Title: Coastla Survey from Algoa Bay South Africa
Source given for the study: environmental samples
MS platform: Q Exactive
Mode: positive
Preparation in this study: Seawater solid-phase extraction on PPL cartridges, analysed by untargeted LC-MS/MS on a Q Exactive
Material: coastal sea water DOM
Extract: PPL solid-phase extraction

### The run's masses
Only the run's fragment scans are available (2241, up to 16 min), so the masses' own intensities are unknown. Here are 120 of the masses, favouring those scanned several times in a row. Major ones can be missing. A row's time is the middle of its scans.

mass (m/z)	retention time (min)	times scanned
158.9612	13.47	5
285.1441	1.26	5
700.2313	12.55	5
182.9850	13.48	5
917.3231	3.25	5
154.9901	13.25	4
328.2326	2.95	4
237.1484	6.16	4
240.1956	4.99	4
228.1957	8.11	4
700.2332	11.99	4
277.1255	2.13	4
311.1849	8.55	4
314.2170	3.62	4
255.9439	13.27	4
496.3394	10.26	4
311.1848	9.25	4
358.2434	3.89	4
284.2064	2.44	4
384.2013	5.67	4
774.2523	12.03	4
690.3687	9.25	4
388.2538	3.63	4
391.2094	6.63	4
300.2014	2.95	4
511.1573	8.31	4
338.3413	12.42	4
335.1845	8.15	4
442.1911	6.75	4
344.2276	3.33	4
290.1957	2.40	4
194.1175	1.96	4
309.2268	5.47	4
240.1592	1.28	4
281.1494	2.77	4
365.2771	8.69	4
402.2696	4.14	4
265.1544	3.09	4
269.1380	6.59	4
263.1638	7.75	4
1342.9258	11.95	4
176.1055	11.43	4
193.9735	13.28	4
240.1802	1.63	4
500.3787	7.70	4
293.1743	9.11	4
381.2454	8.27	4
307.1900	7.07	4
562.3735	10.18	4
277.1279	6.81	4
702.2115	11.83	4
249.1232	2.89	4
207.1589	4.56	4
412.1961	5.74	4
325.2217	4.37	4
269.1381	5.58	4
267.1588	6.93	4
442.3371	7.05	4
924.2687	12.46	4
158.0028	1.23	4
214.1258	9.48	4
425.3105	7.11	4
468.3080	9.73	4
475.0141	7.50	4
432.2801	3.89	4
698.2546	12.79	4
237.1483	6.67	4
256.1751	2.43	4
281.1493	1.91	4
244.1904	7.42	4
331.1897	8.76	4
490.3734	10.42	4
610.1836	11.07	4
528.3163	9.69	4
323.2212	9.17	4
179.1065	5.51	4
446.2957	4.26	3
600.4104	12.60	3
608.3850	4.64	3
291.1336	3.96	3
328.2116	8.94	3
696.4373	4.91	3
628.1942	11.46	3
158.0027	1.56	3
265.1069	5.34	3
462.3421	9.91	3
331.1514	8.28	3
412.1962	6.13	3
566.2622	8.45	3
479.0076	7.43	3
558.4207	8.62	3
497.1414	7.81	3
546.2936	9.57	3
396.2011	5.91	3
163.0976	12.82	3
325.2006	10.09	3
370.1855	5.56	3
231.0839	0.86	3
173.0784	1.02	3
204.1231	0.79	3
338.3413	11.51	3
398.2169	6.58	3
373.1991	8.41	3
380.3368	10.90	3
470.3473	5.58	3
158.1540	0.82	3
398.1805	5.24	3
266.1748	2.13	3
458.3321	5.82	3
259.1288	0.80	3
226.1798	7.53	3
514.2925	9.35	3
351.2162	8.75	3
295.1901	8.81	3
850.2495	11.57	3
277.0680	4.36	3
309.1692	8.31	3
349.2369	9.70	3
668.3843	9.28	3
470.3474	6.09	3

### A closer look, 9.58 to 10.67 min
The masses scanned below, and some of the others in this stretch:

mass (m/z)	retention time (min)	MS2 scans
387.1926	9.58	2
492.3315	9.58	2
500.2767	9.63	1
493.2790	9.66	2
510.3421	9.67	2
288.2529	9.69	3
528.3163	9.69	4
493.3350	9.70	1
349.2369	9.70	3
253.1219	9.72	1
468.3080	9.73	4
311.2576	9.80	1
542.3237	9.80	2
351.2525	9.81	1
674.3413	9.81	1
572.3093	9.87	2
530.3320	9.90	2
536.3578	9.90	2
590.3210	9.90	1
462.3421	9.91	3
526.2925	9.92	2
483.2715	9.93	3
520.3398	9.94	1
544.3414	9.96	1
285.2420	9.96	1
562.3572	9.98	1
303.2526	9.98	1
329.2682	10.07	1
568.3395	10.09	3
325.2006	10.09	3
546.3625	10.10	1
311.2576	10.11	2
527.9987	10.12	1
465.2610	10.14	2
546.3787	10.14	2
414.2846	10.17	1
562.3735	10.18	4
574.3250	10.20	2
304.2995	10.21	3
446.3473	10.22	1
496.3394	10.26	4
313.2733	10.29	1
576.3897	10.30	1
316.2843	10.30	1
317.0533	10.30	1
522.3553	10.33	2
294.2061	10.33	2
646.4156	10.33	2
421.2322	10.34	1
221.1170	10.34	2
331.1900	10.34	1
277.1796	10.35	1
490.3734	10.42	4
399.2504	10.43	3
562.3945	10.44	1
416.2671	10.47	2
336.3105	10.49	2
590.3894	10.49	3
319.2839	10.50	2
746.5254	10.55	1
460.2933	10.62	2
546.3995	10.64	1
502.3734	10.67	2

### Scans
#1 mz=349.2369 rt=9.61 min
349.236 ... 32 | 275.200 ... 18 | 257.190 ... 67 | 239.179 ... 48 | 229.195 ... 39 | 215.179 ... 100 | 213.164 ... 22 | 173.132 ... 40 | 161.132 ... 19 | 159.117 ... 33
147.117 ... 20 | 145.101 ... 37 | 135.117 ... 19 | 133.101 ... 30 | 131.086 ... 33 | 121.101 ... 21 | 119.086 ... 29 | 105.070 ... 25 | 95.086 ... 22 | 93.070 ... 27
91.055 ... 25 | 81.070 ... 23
The ion is C21H33O4+. Estimated probability 1.00.
Peaks: 81.070 C6H9+; 91.055 C7H7+; 93.070 C7H9+; 95.086 C7H11+; 105.070 C8H9+; 119.086 C9H11+; 121.101 C9H13+; 131.086 C10H11+; 133.101 C10H13+; 135.117 C10H15+; 145.101 C11H13+; 147.117 C11H15+; 159.117 C12H15+; 161.132 C12H17+; 173.132 C13H17+; 213.164 C16H21+; 215.179 C16H23+; 229.195 C17H25+; 239.179 C18H23+; 257.190 C18H25O+ (loss of C3H8O3); 275.200 C18H27O2+ (loss of C3H6O2); 349.236 C21H33O4+ (precursor)

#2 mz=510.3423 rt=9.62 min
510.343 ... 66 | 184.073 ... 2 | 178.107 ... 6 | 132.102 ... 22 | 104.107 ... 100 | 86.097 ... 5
The ion is C28H48NO7+. Estimated probability 0.91. Likely class: Fatty Acyls.
Peaks: 86.097 C5H12N+; 104.107 C5H14NO+; 132.102 C6H14NO2+; 178.107 C7H16NO4+; 510.343 C28H48NO7+ (precursor)

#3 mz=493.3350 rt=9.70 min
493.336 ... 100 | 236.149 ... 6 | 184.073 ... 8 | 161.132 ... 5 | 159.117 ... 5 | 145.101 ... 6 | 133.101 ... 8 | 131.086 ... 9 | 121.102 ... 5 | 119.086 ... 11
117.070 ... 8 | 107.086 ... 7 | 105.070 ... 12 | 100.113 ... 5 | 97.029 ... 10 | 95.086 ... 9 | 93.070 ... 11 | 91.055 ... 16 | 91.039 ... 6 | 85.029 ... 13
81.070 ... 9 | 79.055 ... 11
Small ions: 161.132 C12H17+, 159.117 C12H15+, 145.101 C11H13+, 133.101 C10H13+, 131.086 C10H11+, 121.102 C9H13+, 119.086 C9H11+, 117.070 C9H9+, 107.086 C8H11+, 105.070 C8H9+, 100.113 C6H14N+, 97.029 C5H5O2+, 95.086 C7H11+, 93.070 C7H9+, 91.055 C7H7+, 91.039 C3H7O3+, 85.029 C4H5O2+, 81.070 C6H9+, 79.055 C6H7+.

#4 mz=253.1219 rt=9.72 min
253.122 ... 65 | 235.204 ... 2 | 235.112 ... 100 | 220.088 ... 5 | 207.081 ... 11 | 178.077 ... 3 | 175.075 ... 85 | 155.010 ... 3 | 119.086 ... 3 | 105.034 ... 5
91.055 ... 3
Ion C17H17O2+, likely [M+H]+ of C17H16O2; structure open. Estimated probability 0.99.
Peaks: 105.034 C7H5O+; 175.075 C11H11O2+ (loss of C6H6); 207.081 C15H11O+ (loss of C2H6O); 235.112 C17H15O+ (loss of H2O); 253.122 C17H17O2+ (precursor)

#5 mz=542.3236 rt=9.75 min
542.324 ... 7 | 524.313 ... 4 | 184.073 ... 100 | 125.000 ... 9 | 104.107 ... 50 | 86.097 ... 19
LPC 20:5, C28H48NO7P, [M+H]+; lysophosphatidylcholine by its class-specific fragments. Double-bond position and branching are not determined.
Peaks: 86.097 C5H12N+; 104.107 C5H14NO+; 125.000 C2H6O4P+; 184.073 C5H15NO4P+; 542.324 C28H49NO7P+ (precursor)

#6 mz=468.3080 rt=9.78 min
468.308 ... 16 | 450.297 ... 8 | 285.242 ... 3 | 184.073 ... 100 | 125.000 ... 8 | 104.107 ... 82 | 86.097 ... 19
Lipid: LPC 14:0 (C22H46NO7P, [M+H]+). The spectrum gives chain length, not branching or attachment site.
Peaks: 86.097 C5H12N+; 104.107 C5H14NO+; 125.000 C2H6O4P+; 184.073 C5H15NO4P+; 450.297 C22H45NO6P+ (loss of H2O); 468.308 C22H47NO7P+ (precursor)

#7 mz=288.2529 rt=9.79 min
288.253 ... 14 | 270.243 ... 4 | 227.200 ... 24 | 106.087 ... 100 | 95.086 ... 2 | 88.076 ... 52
Lauryl diethanolamide, CCCCCCCCCCCC(=O)N(CCO)CCO or a close isomer (C16H33NO3, [M+H]+). Estimated probability 0.99.
Peaks: 88.076 C4H10NO+; 106.087 C4H12NO2+; 227.200 C14H27O2+ (loss of C2H7NO); 270.243 C16H32NO2+ (loss of H2O); 288.253 C16H34NO3+ (precursor)
Possible structures for C16H33NO3 [M+H]+ (probability): Lauryl diethanolamide, CCCCCCCCCCCC(=O)N(CCO)CCO, p=0.16; other, p=0.84

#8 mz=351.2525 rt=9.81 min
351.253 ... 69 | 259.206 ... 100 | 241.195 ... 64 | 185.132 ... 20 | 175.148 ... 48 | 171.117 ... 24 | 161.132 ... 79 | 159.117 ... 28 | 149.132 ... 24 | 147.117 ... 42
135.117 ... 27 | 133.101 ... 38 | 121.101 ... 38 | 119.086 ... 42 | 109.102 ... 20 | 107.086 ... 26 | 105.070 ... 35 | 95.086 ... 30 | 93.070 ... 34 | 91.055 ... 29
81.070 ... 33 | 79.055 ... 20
The ion is C21H35O4+. Estimated probability 1.00.
Peaks: 79.055 C6H7+; 81.070 C6H9+; 91.055 C7H7+; 93.070 C7H9+; 95.086 C7H11+; 105.070 C8H9+; 107.086 C8H11+; 109.102 C8H13+; 119.086 C9H11+; 121.101 C9H13+; 133.101 C10H13+; 135.117 C10H15+; 147.117 C11H15+; 149.132 C11H17+; 159.117 C12H15+; 161.132 C12H17+; 171.117 C13H15+; 175.148 C13H19+; 185.132 C14H17+; 241.195 C18H25+; 259.206 C18H27O+ (loss of C3H8O3); 351.253 C21H35O4+ (precursor)

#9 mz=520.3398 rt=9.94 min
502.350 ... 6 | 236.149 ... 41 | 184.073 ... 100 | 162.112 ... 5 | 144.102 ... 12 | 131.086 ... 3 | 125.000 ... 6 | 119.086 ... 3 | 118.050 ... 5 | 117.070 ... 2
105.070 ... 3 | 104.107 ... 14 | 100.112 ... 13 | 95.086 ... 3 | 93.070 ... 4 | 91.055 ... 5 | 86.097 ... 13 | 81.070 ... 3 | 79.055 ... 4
[M+H]+ of LPC 18:2, C26H50NO7P (rule-based lipid annotation). The chain is known only by its carbons and double bonds.
Peaks: 79.055 C6H7+; 86.097 C5H12N+; 91.055 C7H7+; 93.070 C7H9+; 100.112 C6H14N+; 104.107 C5H14NO+; 118.050 C4H8NO3+; 125.000 C2H6O4P+; 144.102 C7H14NO2+; 162.112 C7H16NO3+; 184.073 C5H15NO4P+

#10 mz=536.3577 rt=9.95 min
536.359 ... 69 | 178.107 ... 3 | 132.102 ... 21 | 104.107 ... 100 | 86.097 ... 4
Level 4: C30H49NO7 | [M+H]+.
Peaks: 86.097 C5H12N+; 104.107 C5H14NO+; 132.102 C6H14NO2+; 536.359 C30H50NO7+ (precursor)

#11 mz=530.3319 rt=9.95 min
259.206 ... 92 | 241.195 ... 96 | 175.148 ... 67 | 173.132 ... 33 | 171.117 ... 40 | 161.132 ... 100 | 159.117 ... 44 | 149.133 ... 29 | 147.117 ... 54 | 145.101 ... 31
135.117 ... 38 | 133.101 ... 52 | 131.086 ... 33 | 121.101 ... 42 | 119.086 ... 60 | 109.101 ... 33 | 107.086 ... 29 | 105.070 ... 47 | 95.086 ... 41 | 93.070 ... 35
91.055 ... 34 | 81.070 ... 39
Ion C27H48NO9+, likely [M+NH4]+ of C27H44O9; structure open. Estimated probability 0.97.
Peaks: 81.070 C6H9+; 91.055 C7H7+; 93.070 C7H9+; 95.086 C7H11+; 105.070 C8H9+; 107.086 C8H11+; 109.101 C8H13+; 119.086 C9H11+; 121.101 C9H13+; 131.086 C10H11+; 133.101 C10H13+; 135.117 C10H15+; 145.101 C11H13+; 147.117 C11H15+; 149.133 C11H17+; 159.117 C12H15+; 161.132 C12H17+; 171.117 C13H15+; 173.132 C13H17+; 175.148 C13H19+; 241.195 C18H25+; 259.206 C18H27O+

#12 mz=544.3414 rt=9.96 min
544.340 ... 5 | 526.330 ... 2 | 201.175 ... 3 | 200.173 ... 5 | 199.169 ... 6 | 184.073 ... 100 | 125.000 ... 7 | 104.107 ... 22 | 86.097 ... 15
Lipid: LPC 20:4 (C28H50NO7P, [M+H]+). The chain is known only by its carbons and double bonds.
Peaks: 86.097 C5H12N+; 104.107 C5H14NO+; 125.000 C2H6O4P+; 184.073 C5H15NO4P+; 199.169 C12H23O2+; 544.340 C28H51NO7P+ (precursor)

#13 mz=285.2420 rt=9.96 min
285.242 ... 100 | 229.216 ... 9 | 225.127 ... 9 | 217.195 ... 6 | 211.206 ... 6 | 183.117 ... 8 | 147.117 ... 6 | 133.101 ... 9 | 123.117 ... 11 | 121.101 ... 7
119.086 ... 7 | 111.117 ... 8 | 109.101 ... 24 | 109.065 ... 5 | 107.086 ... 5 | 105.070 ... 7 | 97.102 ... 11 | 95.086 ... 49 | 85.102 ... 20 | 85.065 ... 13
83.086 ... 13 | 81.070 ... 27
The ion is C17H33O3+. Estimated probability 1.00.
Peaks: 81.070 C6H9+; 83.086 C6H11+; 85.065 C5H9O+; 85.102 C6H13+; 95.086 C7H11+; 97.102 C7H13+; 105.070 C8H9+; 107.086 C8H11+; 109.065 C7H9O+; 109.101 C8H13+; 111.117 C8H15+; 119.086 C9H11+; 121.101 C9H13+; 123.117 C9H15+; 133.101 C10H13+; 147.117 C11H15+; 211.206 C14H27O+ (loss of C3H6O2); 217.195 C16H25+; 285.242 C17H33O3+ (precursor)

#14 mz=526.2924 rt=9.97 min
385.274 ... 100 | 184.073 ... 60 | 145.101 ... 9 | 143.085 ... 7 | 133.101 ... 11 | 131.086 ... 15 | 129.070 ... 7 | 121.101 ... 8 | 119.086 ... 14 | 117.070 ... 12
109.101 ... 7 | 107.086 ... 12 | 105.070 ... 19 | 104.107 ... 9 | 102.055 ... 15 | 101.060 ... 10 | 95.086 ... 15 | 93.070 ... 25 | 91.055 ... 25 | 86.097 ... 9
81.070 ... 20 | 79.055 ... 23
The ion is C27H45NO7P+. Estimated probability 0.99. Likely class: Glycerophospholipids.
Peaks: 79.055 C6H7+; 81.070 C6H9+; 86.097 C5H12N+; 91.055 C7H7+; 93.070 C7H9+; 95.086 C7H11+; 101.060 C5H9O2+; 102.055 C4H8NO2+; 104.107 C5H14NO+; 105.070 C8H9+; 107.086 C8H11+; 109.101 C8H13+; 117.070 C9H9+; 119.086 C9H11+; 121.101 C9H13+; 129.070 C10H9+; 131.086 C10H11+; 133.101 C10H13+; 143.085 C11H11+; 145.101 C11H13+; 184.073 C5H15NO4P+; 385.274 C25H37O3+

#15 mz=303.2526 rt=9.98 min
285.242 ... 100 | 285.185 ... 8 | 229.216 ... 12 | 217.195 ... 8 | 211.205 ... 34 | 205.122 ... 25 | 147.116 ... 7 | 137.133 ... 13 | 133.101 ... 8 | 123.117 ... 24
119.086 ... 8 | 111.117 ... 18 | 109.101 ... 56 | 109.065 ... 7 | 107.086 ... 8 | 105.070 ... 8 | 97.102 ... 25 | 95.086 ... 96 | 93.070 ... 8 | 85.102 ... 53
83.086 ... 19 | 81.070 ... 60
Tentatively the lipid MG 14:0 (C17H34O4, [M+H]+). Estimated probability 0.62.
Peaks: 81.070 C6H9+; 83.086 C6H11+; 85.102 C6H13+; 93.070 C7H9+; 95.086 C7H11+; 97.102 C7H13+; 105.070 C8H9+; 107.086 C8H11+; 109.065 C7H9O+; 109.101 C8H13+; 111.117 C8H15+; 119.086 C9H11+; 123.117 C9H15+; 133.101 C10H13+; 137.133 C10H17+; 147.116 C11H15+; 211.205 C14H27O+ (loss of C3H8O3); 217.195 C16H25+; 229.216 C14H29O2+ (loss of C3H6O2); 285.242 C17H33O3+ (loss of H2O)

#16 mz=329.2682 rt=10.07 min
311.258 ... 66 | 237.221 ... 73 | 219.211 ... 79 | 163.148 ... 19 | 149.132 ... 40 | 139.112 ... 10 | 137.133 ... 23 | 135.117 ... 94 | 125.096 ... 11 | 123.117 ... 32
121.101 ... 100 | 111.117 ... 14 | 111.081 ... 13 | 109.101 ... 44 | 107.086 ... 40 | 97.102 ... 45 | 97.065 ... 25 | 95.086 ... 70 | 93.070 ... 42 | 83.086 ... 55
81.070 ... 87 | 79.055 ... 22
The ion is C19H37O4+. Estimated probability 1.00. Likely class: Glycerolipids.
Peaks: 79.055 C6H7+; 81.070 C6H9+; 83.086 C6H11+; 93.070 C7H9+; 95.086 C7H11+; 97.065 C6H9O+; 97.102 C7H13+; 107.086 C8H11+; 109.101 C8H13+; 111.081 C7H11O+; 111.117 C8H15+; 121.101 C9H13+; 123.117 C9H15+; 125.096 C8H13O+; 135.117 C10H15+; 137.133 C10H17+; 139.112 C9H15O+; 149.132 C11H17+; 163.148 C12H19+; 219.211 C16H27+; 237.221 C16H29O+ (loss of C3H8O3); 311.258 C19H35O3+ (loss of H2O)

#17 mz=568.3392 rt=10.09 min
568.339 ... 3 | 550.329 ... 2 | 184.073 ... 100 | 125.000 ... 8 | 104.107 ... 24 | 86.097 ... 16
[M+H]+ of LPC 22:6, C30H50NO7P (rule-based lipid annotation). The chain is known only by its carbons and double bonds.
Peaks: 86.097 C5H12N+; 104.107 C5H14NO+; 125.000 C2H6O4P+; 184.073 C5H15NO4P+; 568.339 C30H51NO7P+ (precursor)

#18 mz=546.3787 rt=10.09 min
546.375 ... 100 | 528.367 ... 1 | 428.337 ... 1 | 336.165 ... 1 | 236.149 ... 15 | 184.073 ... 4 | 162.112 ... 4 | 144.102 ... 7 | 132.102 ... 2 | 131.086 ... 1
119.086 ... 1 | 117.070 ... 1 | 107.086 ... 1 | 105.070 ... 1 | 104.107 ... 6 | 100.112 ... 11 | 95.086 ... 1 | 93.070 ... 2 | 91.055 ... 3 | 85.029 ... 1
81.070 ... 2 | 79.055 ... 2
LDGTS 22:6, C32H51NO6, [M+H]+; lyso-DGTS or lyso-DGTA betaine lipid by its class-specific fragments.
Peaks: 79.055 C6H7+; 81.070 C6H9+; 85.029 C4H5O2+; 91.055 C7H7+; 93.070 C7H9+; 95.086 C7H11+; 100.112 C6H14N+; 105.070 C8H9+; 107.086 C8H11+; 117.070 C9H9+; 119.086 C9H11+; 131.086 C10H11+; 132.102 C6H14NO2+; 144.102 C7H14NO2+; 162.112 C7H16NO3+; 236.149 C10H22NO5+; 428.337 C24H46NO5+; 546.375 C32H52NO6+ (precursor)

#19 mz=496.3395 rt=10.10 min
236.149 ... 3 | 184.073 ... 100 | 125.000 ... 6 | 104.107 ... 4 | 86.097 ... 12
lysophosphatidylcholine; LPC 16:0; C24H50NO7P; [M+H]+.
Peaks: 86.097 C5H12N+; 104.107 C5H14NO+; 125.000 C2H6O4P+; 184.073 C5H15NO4P+

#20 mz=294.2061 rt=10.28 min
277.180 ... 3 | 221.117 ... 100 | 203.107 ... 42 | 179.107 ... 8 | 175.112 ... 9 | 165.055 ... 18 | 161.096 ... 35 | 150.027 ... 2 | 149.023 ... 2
The ion is C17H28NO3+. Estimated probability 1.00. Likely class: Benzene and substituted derivatives.
Peaks: 161.096 C11H13O+; 165.055 C9H9O3+; 175.112 C12H15O+; 179.107 C11H15O2+; 221.117 C13H17O3+ (loss of C4H11N)

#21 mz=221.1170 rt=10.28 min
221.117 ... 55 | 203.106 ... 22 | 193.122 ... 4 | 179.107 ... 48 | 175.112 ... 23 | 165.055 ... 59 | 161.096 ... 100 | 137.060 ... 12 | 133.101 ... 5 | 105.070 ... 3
The ion is C13H17O3+. Estimated probability 1.00.
Peaks: 133.101 C10H13+ (loss of C3H4O3); 137.060 C8H9O2+ (loss of C5H8O); 161.096 C11H13O+ (loss of C2H4O2); 165.055 C9H9O3+ (loss of C4H8); 175.112 C12H15O+ (loss of CH2O2); 179.107 C11H15O2+ (loss of C2H2O); 203.106 C13H15O2+ (loss of H2O); 221.117 C13H17O3+ (precursor)

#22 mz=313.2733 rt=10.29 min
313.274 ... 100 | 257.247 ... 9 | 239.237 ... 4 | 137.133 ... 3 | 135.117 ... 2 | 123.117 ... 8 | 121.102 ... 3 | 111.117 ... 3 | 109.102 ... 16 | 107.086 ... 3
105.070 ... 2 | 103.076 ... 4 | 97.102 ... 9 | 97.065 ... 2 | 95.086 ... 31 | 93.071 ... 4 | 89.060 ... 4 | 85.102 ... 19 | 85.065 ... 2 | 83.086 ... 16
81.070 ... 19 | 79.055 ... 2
The ion is C19H37O3+. Estimated probability 1.00.
Peaks: 79.055 C6H7+; 81.070 C6H9+; 83.086 C6H11+; 85.065 C5H9O+; 85.102 C6H13+; 93.071 C7H9+; 95.086 C7H11+; 97.065 C6H9O+; 97.102 C7H13+; 103.076 C5H11O2+; 105.070 C8H9+; 107.086 C8H11+; 109.102 C8H13+; 111.117 C8H15+; 121.102 C9H13+; 123.117 C9H15+; 135.117 C10H15+; 137.133 C10H17+; 239.237 C16H31O+ (loss of C3H6O2); 257.247 C16H33O2+ (loss of C3H4O); 313.274 C19H37O3+ (precursor)

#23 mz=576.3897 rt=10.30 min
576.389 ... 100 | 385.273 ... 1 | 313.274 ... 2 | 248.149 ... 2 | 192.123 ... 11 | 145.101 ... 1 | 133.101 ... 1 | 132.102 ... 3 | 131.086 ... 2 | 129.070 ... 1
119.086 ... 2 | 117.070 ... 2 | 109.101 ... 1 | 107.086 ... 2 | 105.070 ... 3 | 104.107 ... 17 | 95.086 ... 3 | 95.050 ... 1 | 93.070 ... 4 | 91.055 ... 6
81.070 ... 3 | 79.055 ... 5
The ion is C33H54NO7+. Estimated probability 0.99.
Peaks: 79.055 C6H7+; 81.070 C6H9+; 91.055 C7H7+; 93.070 C7H9+; 95.050 C6H7O+; 95.086 C7H11+; 104.107 C5H14NO+; 105.070 C8H9+; 107.086 C8H11+; 109.101 C8H13+; 117.070 C9H9+; 119.086 C9H11+; 129.070 C10H9+; 131.086 C10H11+; 132.102 C6H14NO2+; 133.101 C10H13+; 145.101 C11H13+; 192.123 C8H18NO4+; 248.149 C11H22NO5+; 313.274 C19H37O3+; 576.389 C33H54NO7+ (precursor)

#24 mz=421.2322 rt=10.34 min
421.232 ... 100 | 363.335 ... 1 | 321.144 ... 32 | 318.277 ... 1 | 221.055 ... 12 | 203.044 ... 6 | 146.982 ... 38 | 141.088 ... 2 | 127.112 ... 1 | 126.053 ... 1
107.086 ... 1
Ion C18H39NaO7P+, likely [M+Na]+ of C18H39O7P; structure open. Estimated probability 1.00. Likely class: Organic phosphoric acids and derivatives.
Peaks: 141.088 C6H14NaO2+; 146.982 C2H5NaO4P+; 203.044 C6H13NaO4P+; 221.055 C6H15NaO5P+; 321.144 C12H27NaO6P+; 421.232 C18H39NaO7P+ (precursor)
Possible structures for C18H39O7P [M+Na]+ (probability): Tri(butoxyethyl)phosphate, CCCCOCCOP(=O)(OCCOCCCC)OCCOCCCC, p=0.17; other, p=0.83

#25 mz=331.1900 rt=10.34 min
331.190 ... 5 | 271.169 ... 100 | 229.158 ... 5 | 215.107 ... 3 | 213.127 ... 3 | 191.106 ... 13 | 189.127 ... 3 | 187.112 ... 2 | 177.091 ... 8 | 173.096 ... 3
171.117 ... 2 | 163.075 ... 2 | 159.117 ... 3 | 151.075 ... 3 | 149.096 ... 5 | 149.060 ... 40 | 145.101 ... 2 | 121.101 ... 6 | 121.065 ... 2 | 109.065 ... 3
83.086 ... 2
The ion is C20H27O4+. Estimated probability 1.00.
Peaks: 121.101 C9H13+; 149.060 C9H9O2+; 149.096 C10H13O+; 177.091 C11H13O2+; 191.106 C12H15O2+; 229.158 C16H21O+; 271.169 C18H23O2+ (loss of C2H4O2); 331.190 C20H27O4+ (precursor)

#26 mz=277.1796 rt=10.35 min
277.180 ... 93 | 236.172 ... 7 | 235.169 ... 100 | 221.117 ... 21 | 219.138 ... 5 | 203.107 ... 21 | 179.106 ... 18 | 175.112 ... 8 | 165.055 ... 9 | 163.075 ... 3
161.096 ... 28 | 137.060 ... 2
The ion is C17H25O3+. Estimated probability 1.00.
Peaks: 161.096 C11H13O+; 165.055 C9H9O3+; 175.112 C12H15O+; 179.106 C11H15O2+ (loss of C6H10O); 203.107 C13H15O2+ (loss of C4H10O); 219.138 C14H19O2+ (loss of C3H6O); 221.117 C13H17O3+ (loss of C4H8); 235.169 C15H23O2+ (loss of C2H2O); 277.180 C17H25O3+ (precursor)

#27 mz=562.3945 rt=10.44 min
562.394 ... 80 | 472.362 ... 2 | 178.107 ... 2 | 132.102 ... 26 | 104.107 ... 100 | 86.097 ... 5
C29H56NO9+ fits the precursor's mass; [M+H]+ of C29H55NO9. Structure not assigned.
Peaks: 86.097 C5H12N+; 104.107 C5H14NO+; 132.102 C6H14NO2+; 562.394 C29H56NO9+ (precursor)

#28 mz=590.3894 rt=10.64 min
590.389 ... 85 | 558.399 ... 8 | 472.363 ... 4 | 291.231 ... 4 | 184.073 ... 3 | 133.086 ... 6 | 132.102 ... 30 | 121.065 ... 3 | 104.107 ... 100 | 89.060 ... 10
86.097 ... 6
Ranked ion formulas (unconfirmed): C30H56NO10+, score 0.80. Assuming C30H56NO10+: assigned ions: 472.363 C26H50NO6+, 291.231 C19H31O2+, 133.086 C6H13O3+, 89.060 C4H9O2+.

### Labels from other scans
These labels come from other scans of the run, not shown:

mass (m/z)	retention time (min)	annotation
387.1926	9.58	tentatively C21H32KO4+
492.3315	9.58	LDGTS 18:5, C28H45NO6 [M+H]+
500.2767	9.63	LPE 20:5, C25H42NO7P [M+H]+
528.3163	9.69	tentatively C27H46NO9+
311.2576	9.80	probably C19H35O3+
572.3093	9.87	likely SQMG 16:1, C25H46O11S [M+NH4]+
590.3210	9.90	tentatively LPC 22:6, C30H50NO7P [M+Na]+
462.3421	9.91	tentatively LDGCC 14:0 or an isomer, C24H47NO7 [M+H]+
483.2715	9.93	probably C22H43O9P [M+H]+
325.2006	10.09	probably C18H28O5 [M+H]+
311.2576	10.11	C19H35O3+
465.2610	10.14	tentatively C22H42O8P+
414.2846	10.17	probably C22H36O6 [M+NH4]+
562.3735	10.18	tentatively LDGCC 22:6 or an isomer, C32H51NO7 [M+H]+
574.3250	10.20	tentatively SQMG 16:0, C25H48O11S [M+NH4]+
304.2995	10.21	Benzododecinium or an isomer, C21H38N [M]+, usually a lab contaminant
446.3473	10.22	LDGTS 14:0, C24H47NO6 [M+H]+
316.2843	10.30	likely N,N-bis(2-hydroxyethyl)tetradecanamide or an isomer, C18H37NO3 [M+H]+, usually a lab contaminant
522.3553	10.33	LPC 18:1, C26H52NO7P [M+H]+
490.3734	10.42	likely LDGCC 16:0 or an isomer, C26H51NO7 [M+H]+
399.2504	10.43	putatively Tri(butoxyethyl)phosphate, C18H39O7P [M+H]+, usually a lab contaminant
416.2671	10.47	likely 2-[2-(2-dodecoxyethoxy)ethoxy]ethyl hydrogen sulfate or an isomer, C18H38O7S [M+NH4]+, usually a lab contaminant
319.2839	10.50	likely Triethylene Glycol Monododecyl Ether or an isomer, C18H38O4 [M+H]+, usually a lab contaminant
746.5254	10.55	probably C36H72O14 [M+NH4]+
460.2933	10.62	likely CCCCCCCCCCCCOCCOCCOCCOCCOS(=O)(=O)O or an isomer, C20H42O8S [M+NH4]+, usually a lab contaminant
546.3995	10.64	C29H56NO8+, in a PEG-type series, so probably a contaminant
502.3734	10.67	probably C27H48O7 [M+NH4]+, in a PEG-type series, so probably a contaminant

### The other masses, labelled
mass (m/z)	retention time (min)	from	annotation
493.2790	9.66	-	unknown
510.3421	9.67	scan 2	C28H48NO7+
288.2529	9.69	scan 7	Lauryl diethanolamide or an isomer, C16H33NO3 [M+H]+, usually a lab contaminant
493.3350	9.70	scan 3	unknown
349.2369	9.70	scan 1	C21H33O4+
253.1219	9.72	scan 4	probably C17H16O2 [M+H]+
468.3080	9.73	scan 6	LPC 14:0, C22H46NO7P [M+H]+
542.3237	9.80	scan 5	LPC 20:5, C28H48NO7P [M+H]+
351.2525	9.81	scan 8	C21H35O4+
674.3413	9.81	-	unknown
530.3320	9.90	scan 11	probably C27H44O9 [M+NH4]+
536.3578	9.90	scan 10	probably C30H49NO7 [M+H]+
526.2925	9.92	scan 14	C27H45NO7P+
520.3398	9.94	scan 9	LPC 18:2, C26H50NO7P [M+H]+
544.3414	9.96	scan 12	LPC 20:4, C28H50NO7P [M+H]+
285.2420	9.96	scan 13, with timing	probably [M+H-H2O]+ of the molecule that gives 303.2526 (tentatively MG 14:0)
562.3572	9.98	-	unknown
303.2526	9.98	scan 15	tentatively MG 14:0, C17H34O4 [M+H]+
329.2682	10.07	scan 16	C19H37O4+
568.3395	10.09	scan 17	LPC 22:6, C30H50NO7P [M+H]+
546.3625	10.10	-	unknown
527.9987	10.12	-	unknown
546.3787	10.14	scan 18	LDGTS 22:6, C32H51NO6 [M+H]+
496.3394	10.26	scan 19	LPC 16:0, C24H50NO7P [M+H]+
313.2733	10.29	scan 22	C19H37O3+
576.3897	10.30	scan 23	C33H54NO7+
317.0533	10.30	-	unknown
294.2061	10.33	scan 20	C17H28NO3+
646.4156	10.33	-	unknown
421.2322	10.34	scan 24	probably C18H39O7P [M+Na]+
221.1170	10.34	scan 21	C13H17O3+
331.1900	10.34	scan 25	C20H27O4+
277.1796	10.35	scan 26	C17H25O3+
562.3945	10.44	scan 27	probably C29H55NO9 [M+H]+
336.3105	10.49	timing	probably [M+NH4]+ of the molecule that gives 319.2839 (likely Triethylene Glycol Monododecyl Ether or an isomer), usually a lab contaminant
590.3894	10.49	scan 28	unknown

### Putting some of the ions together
- At 9.98 min, 2 masses probably come from one molecule, tentatively MG 14:0 (C17H34O4): 303.2526 [M+H]+ and 285.2420 [M+H-H2O]+.
- At 10.50 min, 2 masses probably come from one molecule, likely Triethylene Glycol Monododecyl Ether or an isomer (C18H38O4), usually a lab contaminant: 319.2839 [M+H]+ and 336.3105 [M+NH4]+.